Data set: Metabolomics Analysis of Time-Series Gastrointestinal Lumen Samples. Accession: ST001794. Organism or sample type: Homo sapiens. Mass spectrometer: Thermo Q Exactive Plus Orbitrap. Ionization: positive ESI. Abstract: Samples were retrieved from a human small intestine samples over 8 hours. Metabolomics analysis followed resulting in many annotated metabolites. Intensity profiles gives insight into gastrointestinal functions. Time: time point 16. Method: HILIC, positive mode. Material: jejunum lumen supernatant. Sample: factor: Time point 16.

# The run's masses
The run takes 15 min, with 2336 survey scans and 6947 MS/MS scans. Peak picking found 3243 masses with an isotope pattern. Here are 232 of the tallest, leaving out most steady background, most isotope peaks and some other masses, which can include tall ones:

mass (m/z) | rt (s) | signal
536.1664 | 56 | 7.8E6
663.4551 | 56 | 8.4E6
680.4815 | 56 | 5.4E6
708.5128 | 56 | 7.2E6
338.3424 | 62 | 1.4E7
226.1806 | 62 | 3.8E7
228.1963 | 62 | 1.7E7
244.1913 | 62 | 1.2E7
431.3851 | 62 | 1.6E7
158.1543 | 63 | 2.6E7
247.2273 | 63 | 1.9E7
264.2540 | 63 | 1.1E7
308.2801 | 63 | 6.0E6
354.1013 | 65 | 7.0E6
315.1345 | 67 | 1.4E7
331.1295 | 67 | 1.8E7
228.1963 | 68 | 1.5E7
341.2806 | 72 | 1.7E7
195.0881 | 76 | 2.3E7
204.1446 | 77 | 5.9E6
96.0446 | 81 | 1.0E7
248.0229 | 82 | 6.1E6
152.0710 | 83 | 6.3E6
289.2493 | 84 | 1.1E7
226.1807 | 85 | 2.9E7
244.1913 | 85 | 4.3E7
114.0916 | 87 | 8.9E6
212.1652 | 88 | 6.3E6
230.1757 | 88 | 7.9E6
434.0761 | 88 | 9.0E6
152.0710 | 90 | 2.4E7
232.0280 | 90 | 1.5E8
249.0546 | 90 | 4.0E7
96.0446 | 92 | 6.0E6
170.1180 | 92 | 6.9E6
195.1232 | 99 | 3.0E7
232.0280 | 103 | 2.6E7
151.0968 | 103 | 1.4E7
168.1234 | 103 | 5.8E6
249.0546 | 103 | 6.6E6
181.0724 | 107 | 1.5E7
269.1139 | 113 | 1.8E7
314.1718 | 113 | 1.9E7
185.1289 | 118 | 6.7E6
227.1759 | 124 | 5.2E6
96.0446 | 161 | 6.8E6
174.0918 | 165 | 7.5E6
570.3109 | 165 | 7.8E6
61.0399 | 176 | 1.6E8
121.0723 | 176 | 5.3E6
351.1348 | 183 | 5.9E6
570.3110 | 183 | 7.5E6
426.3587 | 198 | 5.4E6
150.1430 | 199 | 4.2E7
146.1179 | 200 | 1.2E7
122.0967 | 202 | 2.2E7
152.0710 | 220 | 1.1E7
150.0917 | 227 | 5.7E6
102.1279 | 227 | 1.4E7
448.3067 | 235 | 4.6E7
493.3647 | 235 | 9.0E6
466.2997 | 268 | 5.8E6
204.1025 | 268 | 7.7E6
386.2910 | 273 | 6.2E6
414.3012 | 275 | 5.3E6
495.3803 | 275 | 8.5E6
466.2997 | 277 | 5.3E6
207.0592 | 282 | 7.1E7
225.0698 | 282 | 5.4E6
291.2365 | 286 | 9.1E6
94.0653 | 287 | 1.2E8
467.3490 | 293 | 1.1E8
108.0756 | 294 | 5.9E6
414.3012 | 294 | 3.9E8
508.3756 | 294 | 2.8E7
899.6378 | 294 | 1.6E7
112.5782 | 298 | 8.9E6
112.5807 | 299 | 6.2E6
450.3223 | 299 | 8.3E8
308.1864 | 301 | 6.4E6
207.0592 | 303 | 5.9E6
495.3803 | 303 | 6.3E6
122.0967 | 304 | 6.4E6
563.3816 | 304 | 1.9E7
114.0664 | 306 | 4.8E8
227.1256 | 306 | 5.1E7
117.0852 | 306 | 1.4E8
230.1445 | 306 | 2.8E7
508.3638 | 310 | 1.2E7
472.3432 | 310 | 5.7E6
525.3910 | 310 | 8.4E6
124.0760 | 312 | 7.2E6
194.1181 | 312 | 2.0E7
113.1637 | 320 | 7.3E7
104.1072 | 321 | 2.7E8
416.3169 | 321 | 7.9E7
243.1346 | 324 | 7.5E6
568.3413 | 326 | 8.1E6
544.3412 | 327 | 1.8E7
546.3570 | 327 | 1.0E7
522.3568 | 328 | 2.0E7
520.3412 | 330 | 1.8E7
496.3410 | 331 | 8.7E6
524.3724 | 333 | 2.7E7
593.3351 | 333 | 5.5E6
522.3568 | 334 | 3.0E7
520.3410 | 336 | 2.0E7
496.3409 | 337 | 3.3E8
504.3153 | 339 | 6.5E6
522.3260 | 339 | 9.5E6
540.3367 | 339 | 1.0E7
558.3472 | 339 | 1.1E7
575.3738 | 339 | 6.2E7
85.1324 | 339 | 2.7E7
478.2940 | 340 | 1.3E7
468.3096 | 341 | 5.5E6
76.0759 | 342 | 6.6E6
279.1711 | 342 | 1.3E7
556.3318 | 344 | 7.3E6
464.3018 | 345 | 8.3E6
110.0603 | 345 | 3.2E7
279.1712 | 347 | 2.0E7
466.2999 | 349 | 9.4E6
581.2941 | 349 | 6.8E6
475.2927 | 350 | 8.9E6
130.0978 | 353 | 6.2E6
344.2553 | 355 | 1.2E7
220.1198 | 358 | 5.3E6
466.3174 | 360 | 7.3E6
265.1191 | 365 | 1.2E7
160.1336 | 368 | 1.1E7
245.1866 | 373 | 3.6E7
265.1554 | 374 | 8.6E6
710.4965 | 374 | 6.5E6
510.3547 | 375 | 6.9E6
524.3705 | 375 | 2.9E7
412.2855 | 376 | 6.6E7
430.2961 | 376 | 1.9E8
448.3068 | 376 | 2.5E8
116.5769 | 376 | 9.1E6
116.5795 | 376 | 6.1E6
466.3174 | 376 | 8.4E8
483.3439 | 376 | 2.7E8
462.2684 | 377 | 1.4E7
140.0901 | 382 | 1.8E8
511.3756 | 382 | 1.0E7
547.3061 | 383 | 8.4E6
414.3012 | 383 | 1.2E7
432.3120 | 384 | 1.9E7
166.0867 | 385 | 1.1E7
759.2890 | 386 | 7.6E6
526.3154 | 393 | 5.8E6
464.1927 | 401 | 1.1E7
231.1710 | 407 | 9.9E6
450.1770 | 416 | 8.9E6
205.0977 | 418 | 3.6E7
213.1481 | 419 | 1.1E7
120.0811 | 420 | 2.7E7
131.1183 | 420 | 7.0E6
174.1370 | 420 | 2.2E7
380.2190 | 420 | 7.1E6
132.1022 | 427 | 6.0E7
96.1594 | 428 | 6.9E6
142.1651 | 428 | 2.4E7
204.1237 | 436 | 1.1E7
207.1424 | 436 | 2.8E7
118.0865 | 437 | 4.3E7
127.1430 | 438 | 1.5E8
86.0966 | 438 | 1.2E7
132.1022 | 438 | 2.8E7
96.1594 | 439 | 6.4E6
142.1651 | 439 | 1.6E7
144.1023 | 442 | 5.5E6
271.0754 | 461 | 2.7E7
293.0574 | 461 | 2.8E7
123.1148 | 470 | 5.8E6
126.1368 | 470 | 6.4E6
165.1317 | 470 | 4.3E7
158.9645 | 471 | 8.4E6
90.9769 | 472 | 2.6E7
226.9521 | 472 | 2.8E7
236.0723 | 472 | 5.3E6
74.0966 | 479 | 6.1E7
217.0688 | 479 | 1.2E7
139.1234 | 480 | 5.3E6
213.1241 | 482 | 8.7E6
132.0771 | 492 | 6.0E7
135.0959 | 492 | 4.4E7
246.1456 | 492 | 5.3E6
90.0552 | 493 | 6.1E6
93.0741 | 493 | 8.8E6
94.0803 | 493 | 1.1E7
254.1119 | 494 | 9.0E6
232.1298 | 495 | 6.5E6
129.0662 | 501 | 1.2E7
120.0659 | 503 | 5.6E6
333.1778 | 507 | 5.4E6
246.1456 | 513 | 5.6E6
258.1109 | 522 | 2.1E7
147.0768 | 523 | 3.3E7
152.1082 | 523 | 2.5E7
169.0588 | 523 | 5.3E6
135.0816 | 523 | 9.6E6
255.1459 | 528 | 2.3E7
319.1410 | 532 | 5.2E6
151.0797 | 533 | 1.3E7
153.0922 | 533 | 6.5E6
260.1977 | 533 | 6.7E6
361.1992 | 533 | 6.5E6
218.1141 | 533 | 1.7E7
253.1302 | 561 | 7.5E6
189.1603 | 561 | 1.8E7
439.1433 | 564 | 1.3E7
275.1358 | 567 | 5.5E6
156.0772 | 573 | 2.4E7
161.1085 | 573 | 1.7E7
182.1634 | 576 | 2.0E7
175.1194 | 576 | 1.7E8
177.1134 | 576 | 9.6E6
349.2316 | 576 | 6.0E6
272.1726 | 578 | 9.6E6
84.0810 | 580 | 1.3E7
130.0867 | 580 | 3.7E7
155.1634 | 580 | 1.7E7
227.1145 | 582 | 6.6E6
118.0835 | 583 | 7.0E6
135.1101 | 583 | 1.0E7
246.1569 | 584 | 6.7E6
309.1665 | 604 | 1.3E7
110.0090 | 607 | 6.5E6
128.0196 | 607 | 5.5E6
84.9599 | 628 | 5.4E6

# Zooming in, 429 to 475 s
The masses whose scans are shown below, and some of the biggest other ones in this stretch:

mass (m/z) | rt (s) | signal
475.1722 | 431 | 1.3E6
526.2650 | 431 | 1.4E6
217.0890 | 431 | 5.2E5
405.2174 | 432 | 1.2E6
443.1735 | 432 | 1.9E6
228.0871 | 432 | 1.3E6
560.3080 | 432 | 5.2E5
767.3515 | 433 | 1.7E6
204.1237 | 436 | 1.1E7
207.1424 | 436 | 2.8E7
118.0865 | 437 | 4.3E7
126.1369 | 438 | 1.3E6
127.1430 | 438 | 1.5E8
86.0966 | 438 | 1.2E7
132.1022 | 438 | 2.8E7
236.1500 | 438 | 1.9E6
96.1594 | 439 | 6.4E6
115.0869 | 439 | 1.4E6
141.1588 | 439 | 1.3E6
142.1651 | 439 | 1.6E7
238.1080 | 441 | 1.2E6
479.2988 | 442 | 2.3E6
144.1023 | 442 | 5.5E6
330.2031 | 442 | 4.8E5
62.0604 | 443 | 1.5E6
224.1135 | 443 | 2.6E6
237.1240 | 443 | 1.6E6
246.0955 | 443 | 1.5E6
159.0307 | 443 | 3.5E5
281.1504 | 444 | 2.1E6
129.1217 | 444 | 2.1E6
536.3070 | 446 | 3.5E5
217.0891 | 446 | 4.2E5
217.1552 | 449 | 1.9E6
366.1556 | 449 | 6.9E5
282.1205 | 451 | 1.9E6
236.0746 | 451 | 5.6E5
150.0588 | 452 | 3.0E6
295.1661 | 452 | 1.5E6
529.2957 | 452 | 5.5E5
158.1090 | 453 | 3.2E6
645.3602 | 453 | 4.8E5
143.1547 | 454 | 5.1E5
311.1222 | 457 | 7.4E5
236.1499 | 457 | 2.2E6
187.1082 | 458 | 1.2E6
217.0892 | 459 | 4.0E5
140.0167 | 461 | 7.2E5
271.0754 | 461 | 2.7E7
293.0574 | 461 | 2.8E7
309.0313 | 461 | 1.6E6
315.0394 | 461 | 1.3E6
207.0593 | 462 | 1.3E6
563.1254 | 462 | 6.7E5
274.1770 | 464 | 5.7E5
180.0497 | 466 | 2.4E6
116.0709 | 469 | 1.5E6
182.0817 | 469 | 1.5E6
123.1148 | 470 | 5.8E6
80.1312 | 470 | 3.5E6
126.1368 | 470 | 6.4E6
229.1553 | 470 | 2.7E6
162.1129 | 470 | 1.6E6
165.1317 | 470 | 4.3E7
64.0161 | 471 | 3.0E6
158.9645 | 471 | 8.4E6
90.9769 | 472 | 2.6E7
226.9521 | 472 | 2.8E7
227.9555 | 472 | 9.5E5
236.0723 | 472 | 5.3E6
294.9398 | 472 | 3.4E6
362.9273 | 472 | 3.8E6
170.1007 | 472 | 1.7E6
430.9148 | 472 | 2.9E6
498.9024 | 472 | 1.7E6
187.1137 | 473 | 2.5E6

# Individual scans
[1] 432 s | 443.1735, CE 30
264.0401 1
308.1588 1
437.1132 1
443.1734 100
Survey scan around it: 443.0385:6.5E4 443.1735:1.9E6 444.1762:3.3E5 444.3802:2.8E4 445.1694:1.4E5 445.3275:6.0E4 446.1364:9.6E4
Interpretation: Likely formula C17H32N4O5S ([M+K]+, ion C17H32KN4O5S+). Class: Polypeptides. Another ion of the same compound would help confirm this.

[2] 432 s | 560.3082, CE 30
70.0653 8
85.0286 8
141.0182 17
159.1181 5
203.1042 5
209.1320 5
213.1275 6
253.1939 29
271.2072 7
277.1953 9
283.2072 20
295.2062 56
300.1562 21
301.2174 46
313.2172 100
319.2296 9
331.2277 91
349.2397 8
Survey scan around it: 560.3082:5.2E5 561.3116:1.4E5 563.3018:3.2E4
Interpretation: Likely formula C27H42O11 ([M+NH4]+, ion C27H46NO11+). Class: Steroids and steroid derivatives.
Chance of each structure for C27H42O11 [M+NH4]+: CC12CCC(OC3OC(C(=O)O)C(O)C(O)C3O)CC1CCC1C2C(O)CC2(C)C1CCC2(O)C(=O)CO (0.15) | CC12CCC(O)CC1CCC1C2C(O)CC2(C)C1CCC2(O)C(=O)COC1OC(C(=O)O)C(O)C(O)C1O (0.09) | CC12CC(=O)C(OC3OC(C(=O)O)C(O)C(O)C3O)CC1CCC1C2C(O)CC2(C)C1CCC2(O)CCO (0.05) | not listed (0.71)

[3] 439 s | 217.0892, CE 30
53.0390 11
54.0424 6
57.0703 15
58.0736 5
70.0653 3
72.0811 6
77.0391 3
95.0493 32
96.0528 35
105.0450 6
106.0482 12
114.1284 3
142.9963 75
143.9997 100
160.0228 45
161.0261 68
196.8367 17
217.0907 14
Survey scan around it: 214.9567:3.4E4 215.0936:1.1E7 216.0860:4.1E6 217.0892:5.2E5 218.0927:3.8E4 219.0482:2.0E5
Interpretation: Reads as magnesium adduct ion (MgC4H16N3O4Na+).

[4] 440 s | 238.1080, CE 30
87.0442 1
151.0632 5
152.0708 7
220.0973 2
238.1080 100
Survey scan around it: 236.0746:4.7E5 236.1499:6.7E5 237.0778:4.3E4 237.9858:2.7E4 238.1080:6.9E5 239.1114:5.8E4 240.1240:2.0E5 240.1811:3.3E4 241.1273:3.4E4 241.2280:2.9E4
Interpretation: Precursor loses H2O to 220.0973. Likely formula C12H15NO4 ([M+H]+, ion C12H16NO4+).
Chance of each structure for C12H15NO4 [M+H]+: 4-[1,3-benzodioxol-5-yl(methyl)amino]butanoic acid, CN(CCCC(=O)O)c1ccc2c(c1)OCO2 (0.12) | 4-(2,3-dihydro-1,4-benzodioxin-6-ylamino)butanoic acid, O=C(O)CCCNc1ccc2c(c1)OCCO2 (0.06) | not listed (0.82)

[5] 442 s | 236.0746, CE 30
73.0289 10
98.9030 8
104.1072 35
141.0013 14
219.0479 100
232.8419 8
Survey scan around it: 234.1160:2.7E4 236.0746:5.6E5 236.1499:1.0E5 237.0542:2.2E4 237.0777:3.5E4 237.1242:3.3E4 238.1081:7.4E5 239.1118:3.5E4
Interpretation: Precursor loses NH3 to 219.0479. Composition C12H14NO2S+; not identified further. This scan alone may not settle the call.

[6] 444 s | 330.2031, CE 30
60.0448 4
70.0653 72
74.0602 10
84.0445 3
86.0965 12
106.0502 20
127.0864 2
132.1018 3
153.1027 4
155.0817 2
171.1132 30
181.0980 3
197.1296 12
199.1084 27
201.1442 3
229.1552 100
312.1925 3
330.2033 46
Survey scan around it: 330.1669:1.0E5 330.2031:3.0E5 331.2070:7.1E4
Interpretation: Likely formula C15H27N3O5 ([M+H]+, ion C15H28N3O5+). Class: Carboxylic acids and derivatives.
Chance of each structure for C15H27N3O5 [M+H]+: Thr-Pro-Ile, CCC(C)C(NC(=O)C1CCCN1C(=O)C(N)C(C)O)C(=O)O (0.27) | Thr-Pro-Leu, CC(C)CC(NC(=O)C1CCCN1C(=O)C(N)C(C)O)C(=O)O (0.15) | not listed (0.58)

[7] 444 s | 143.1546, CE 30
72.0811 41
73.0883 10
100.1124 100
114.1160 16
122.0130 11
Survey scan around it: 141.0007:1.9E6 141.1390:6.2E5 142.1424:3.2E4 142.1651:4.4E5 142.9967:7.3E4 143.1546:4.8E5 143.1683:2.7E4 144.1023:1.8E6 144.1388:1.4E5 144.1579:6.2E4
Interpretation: Likely formula C8H18N2 ([M+H]+, ion C8H19N2+).

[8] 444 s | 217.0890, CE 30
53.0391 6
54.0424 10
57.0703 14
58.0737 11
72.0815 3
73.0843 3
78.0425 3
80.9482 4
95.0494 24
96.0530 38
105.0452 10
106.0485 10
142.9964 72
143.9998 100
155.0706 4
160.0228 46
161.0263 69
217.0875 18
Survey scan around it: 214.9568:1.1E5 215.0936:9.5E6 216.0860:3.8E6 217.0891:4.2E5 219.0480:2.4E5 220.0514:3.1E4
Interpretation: Reads as magnesium adduct ion (MgC4H16N3O4Na+).

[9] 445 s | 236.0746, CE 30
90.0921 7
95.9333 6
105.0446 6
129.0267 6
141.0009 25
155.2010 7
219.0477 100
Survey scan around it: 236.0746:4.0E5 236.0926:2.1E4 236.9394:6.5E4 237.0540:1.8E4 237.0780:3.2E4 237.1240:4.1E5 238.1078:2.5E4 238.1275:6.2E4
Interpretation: Precursor loses NH3 to 219.0477. Fragment formulas: 219.0477 C12H11O2S+, 141.0009 C6H5O2S+. Best ion formula, uncertain: C12H14NO2S+.

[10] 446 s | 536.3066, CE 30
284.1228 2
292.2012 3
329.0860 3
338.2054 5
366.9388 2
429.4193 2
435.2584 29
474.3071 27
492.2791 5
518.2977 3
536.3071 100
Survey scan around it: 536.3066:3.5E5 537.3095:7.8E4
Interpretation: Assigned product ions: 492.2791 C22H39N5NaO6+, 474.3071 C23H41N5NaO4+, 435.2584 C20H36N4NaO5+, 338.2054 C15H29N3NaO4+. Best ion formula, uncertain: C24H43N5NaO7+.

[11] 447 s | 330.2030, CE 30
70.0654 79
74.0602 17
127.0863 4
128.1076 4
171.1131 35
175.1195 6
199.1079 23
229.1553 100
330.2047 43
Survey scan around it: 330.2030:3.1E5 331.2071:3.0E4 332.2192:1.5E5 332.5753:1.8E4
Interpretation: Likely formula C15H27N3O5 ([M+H]+, ion C15H28N3O5+). Class: Carboxylic acids and derivatives.
Chance of each structure for C15H27N3O5 [M+H]+: Thr-Pro-Ile, CCC(C)C(NC(=O)C1CCCN1C(=O)C(N)C(C)O)C(=O)O (0.27) | Thr-Pro-Leu, CC(C)CC(NC(=O)C1CCCN1C(=O)C(N)C(C)O)C(=O)O (0.15) | not listed (0.58)

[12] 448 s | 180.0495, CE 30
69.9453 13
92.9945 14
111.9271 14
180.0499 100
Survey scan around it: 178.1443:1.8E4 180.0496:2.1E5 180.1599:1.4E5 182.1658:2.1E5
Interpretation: Composition C4H7N5NaO2+; not identified further. This scan alone may not settle the call.

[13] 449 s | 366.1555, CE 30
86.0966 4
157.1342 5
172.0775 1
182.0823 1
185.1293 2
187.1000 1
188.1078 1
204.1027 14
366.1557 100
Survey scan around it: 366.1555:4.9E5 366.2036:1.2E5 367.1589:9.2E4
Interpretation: Precursor loses C6H10O5 to 204.1027. Fragments: 204.1027 C12H14NO2+, 188.1078 C12H14NO+, 86.0966 C5H12N+. Best ion formula, uncertain: C18H24NO7+.

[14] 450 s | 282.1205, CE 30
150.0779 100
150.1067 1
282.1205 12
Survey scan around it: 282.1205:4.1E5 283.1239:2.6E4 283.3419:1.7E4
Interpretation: Precursor loses C5H8O4 to 150.0779. Best ion formula, uncertain: C11H16N5O4+.

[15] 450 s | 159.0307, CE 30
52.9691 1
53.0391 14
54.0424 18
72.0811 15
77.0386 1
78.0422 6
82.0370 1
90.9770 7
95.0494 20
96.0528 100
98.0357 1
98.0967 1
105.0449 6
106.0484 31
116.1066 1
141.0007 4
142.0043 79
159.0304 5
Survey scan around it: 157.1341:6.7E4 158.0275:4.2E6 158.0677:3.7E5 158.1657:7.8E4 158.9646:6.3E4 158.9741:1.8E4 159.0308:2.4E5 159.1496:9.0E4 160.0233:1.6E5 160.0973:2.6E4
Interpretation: Precursor loses NH3 to 142.0043. Small ions: 95.0494 C6H7O+, 53.0391 C4H5+. No formula scored well. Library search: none.

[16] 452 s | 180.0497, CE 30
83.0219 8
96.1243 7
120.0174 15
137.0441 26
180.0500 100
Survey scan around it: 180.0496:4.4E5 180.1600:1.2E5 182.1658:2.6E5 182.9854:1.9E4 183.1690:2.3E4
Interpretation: Precursor loses HNCO to 137.0441. Likely formula C4H7N5O2 ([M+Na]+, ion C4H7N5NaO2+).

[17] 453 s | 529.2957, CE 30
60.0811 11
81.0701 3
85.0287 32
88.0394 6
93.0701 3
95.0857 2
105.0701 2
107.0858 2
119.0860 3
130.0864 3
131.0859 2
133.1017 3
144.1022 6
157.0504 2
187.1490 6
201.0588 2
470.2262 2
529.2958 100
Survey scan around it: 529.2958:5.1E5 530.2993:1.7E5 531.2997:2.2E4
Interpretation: Ranked ion formulas (unconfirmed): C26H45N2O7S+, score 0.82. Under C26H45N2O7S+: assigned product ions: 187.1490 C14H19+, 144.1022 C7H14NO2+, 88.0394 C3H6NO2+, 85.0287 C4H5O2+, 81.0701 C6H9+, 60.0811 C3H10N+. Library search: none.

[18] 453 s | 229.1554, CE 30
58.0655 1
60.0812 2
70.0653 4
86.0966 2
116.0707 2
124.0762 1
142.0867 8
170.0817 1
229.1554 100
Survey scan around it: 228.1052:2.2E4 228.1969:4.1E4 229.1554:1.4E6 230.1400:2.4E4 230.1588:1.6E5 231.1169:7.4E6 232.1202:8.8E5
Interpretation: Precursor loses C3H9N to 170.0817. [M]+ of C11H21N2O3; best candidate, uncertain: Tmap, CC(C(=O)N1CCCC1C(=O)[O-])[N+](C)(C)C. Class: Carboxylic acids and derivatives.
Chance of each structure for C11H20N2O3 [M]+: Tmap, CC(C(=O)N1CCCC1C(=O)[O-])[N+](C)(C)C (0.70) | not listed (0.30)

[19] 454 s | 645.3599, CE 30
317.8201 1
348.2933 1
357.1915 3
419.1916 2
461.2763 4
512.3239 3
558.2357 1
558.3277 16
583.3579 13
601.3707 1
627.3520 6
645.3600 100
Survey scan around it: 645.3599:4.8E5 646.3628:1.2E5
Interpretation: Likely formula C30H50N6O8 ([M+Na]+, ion C30H50N6NaO8+). Class: Polypeptides. Another ion of the same compound would help confirm this.

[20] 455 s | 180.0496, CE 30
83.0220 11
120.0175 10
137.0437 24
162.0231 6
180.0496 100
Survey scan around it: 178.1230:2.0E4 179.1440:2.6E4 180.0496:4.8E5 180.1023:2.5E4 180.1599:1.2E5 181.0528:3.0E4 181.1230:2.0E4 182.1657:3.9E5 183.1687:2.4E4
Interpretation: Precursor loses HNCO to 137.0437. Likely formula C4H7N5O2 ([M+Na]+, ion C4H7N5NaO2+).

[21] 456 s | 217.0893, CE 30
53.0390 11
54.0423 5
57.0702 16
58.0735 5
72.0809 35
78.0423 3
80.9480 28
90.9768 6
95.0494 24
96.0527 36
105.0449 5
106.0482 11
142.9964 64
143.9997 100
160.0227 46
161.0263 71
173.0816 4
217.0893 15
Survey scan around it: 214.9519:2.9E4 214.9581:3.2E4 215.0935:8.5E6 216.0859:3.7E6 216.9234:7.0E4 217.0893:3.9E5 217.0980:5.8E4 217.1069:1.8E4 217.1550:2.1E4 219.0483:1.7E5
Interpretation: Precursor loses C4H8 to 161.0263. Small ions: 95.0494 C6H7O+, 57.0702 C4H9+, 53.0390 C4H5+. No formula scored well. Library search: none.

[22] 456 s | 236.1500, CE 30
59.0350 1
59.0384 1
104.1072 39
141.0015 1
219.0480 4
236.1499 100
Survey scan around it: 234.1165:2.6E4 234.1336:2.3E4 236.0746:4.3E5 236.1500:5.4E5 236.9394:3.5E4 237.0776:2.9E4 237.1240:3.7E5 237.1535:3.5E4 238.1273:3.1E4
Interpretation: Precursor loses C5H8O4 to 104.1072. Best ion formula, uncertain: C10H22NO5+.
Chance of each structure for C10H22NO5 [M]+: C[N+](C)(C)CCOC1OC(CO)C(O)C1O (in silico) (0.09) | C[N+](C)(C)CCOC1OCC(O)C(O)C1O (in silico) (0.06) | not listed (0.85)

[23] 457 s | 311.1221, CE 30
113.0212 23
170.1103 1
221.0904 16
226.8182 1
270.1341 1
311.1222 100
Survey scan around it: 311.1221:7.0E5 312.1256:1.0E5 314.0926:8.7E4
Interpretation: Best ion formula, uncertain: C12H20N2NaO6+.

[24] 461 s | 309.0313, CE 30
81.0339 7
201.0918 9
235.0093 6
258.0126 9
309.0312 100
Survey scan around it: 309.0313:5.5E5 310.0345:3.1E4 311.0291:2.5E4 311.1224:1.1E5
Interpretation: Composition C11H14KN2O4S+; not identified further. Another ion of the same compound would help confirm this.

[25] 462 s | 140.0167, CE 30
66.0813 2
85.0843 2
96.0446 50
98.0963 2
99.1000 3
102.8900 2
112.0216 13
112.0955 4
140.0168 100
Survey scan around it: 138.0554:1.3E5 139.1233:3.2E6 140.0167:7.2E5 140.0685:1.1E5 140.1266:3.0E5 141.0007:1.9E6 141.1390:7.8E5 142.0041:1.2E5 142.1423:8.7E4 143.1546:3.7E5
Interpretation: Precursor loses CO to 112.0216. Assigned product ions: 112.0216 C5H6NS+, 96.0446 C5H6NO+. Best ion formula, uncertain: C6H6NOS+.
Chance of each structure for C6H5NOS [M+H]+: O-pyridin-2-yl methanethioate, S=COc1ccccn1 (0.16) | O-pyridin-3-yl methanethioate, S=COc1cccnc1 (0.06) | O-pyridin-4-yl methanethioate, S=COc1ccncc1 (0.03) | not listed (0.75)

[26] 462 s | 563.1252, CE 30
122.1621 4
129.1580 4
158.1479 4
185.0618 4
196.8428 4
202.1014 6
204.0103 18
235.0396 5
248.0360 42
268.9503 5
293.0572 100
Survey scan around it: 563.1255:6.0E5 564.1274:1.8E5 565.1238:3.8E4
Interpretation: Comes out with scan 24, and the two masses fit one molecule, C11H14N2O4S, as [M+K]+ there and [2M+Na]+ here. [2M+Na]+ of C11H14N2O4S; best candidate, uncertain: 3-(Cystein-S-yl)paracetamol, CC(=O)Nc1ccc(O)c(SCC(N)C(=O)O)c1. Class: Carboxylic acids and derivatives. Another ion of the same compound would help confirm this.

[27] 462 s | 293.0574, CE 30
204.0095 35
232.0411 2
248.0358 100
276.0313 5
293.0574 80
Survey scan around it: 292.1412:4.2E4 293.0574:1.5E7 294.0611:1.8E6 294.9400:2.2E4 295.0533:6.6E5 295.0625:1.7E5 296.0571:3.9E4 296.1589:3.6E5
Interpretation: Elutes with scan 26, and the two masses fit one molecule, C11H14N2O4S, as [2M+Na]+ there and [M+Na]+ here. Precursor loses CH3NO to 248.0358. Likely 3-(Cystein-S-yl)paracetamol, CC(=O)Nc1ccc(O)c(SCC(N)C(=O)O)c1 (C11H14N2O4S, [M+Na]+).
Chance of each structure for C11H14N2O4S [M+Na]+: 3-(Cystein-S-yl)paracetamol, CC(=O)Nc1ccc(O)c(SCC(N)C(=O)O)c1 (0.75) | not listed (0.25)

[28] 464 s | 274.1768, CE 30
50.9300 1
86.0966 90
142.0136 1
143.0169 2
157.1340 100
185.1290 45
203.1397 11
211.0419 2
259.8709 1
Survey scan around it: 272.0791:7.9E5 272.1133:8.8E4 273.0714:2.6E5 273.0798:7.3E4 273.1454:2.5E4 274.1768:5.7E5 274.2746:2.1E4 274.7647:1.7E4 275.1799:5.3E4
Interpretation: Likely formula C12H23N3O4 ([M+H]+, ion C12H24N3O4+). Class: Polypeptides.
Chance of each structure for C12H23N3O4 [M+H]+: Ile-Ala-Ala, CCC(C)C(N)C(=O)NC(C)C(=O)NC(C)C(=O)O (0.13) | Leu-Ala-Ala, CC(C)CC(N)C(=O)NC(C)C(=O)NC(C)C(=O)O (0.07) | Ala-Ile-Ala, CCC(C)C(NC(=O)C(C)N)C(=O)NC(C)C(=O)O (0.05) | Ala-Leu-Ala, CC(C)CC(NC(=O)C(C)N)C(=O)NC(C)C(=O)O (0.03) | not listed (0.72)

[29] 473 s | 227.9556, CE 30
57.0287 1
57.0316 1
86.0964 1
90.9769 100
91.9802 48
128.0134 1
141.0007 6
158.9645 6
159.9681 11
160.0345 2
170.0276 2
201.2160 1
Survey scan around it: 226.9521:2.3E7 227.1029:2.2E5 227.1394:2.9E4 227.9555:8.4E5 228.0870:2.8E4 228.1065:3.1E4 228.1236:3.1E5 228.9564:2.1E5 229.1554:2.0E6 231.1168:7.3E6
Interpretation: Reads as inorganic or metal-containing ion.

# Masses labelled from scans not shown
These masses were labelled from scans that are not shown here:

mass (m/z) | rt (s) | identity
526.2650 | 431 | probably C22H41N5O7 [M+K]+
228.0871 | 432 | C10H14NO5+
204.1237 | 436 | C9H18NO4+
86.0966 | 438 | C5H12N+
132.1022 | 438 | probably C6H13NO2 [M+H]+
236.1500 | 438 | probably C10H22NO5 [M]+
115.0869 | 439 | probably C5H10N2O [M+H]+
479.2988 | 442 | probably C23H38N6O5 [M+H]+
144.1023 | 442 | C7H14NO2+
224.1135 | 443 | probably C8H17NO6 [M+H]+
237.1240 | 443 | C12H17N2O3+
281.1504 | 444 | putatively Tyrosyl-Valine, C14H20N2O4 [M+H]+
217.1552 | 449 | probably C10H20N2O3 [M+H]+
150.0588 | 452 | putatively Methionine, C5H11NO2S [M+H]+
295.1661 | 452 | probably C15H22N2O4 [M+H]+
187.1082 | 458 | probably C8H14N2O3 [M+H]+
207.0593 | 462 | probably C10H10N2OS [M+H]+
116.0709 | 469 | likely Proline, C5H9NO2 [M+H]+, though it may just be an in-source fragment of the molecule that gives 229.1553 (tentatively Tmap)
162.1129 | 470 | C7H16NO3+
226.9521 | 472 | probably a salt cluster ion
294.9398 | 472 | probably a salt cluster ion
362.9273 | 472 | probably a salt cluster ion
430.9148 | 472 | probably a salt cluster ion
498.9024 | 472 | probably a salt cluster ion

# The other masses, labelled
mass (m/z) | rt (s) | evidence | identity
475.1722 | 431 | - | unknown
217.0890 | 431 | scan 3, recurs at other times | probably a magnesium adduct ion (perhaps background, or a peak's tail)
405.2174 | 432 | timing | probably [M+H]+ of the molecule that gives 443.1735 (C17H32N4O5S)
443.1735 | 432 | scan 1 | probably C17H32N4O5S [M+K]+
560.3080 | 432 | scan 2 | probably C27H42O11 [M+NH4]+
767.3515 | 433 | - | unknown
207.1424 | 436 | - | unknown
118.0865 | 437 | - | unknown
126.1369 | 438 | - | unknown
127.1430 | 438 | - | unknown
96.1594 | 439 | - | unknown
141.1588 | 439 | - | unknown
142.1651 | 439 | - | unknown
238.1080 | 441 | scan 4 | probably C12H15NO4 [M+H]+
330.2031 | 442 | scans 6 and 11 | probably C15H27N3O5 [M+H]+
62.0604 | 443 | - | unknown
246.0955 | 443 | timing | probably [M+Na]+ of the molecule that gives 224.1135 (C8H17NO6)
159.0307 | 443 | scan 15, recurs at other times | unknown (perhaps background, or a peak's tail)
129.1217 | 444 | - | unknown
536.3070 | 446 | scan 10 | tentatively C24H43N5NaO7+
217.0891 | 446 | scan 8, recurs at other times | probably a magnesium adduct ion (perhaps background, or a peak's tail)
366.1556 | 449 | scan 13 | tentatively C18H24NO7+
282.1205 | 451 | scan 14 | tentatively C11H16N5O4+
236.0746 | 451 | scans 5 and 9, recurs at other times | probably C12H14NO2S+ (perhaps background, or a peak's tail)
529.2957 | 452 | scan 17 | unknown
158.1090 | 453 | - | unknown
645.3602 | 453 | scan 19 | probably C30H50N6O8 [M+Na]+
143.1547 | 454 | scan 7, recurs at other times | probably C8H18N2 [M+H]+ (perhaps background, or a peak's tail)
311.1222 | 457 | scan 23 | tentatively C12H20N2NaO6+
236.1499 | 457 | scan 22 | tentatively C10H22NO5+
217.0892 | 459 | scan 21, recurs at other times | unknown (perhaps background, or a peak's tail)
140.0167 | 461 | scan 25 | tentatively C6H6NOS+
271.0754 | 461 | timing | probably [M+H]+ of the molecule that gives 293.0574 (likely 3-(Cystein-S-yl)paracetamol)
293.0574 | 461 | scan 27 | likely 3-(Cystein-S-yl)paracetamol, C11H14N2O4S [M+Na]+
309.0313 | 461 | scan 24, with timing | probably [M+K]+ of the molecule that gives 293.0574 (likely 3-(Cystein-S-yl)paracetamol)
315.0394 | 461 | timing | probably [M+2Na-H]+ of the molecule that gives 293.0574 (likely 3-(Cystein-S-yl)paracetamol)
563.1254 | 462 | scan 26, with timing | probably [2M+Na]+ of the molecule that gives 293.0574 (likely 3-(Cystein-S-yl)paracetamol)
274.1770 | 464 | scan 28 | probably C12H23N3O4 [M+H]+
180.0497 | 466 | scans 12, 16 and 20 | probably C4H7N5O2 [M+Na]+
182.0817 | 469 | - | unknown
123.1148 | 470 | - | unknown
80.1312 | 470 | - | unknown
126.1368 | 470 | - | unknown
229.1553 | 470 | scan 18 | tentatively Tmap, C11H21N2O3 [M]+
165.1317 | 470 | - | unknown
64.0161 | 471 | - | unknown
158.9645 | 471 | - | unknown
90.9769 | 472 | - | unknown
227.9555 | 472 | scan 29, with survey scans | probably an isotope peak of 226.9521
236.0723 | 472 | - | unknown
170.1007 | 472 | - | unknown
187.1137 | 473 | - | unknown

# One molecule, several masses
- At 432 s, 2 masses probably come from one molecule, C17H32N4O5S: 443.1735 [M+K]+ and 405.2174 [M+H]+.
- At 443 s, 2 masses probably come from one molecule, C8H17NO6: 224.1135 [M+H]+ and 246.0955 [M+Na]+.
- At 461 s, 5 masses probably come from one molecule, likely 3-(Cystein-S-yl)paracetamol (C11H14N2O4S): 293.0574 [M+Na]+, 271.0754 [M+H]+, 309.0313 [M+K]+, 315.0394 [M+2Na-H]+ and 563.1254 [2M+Na]+.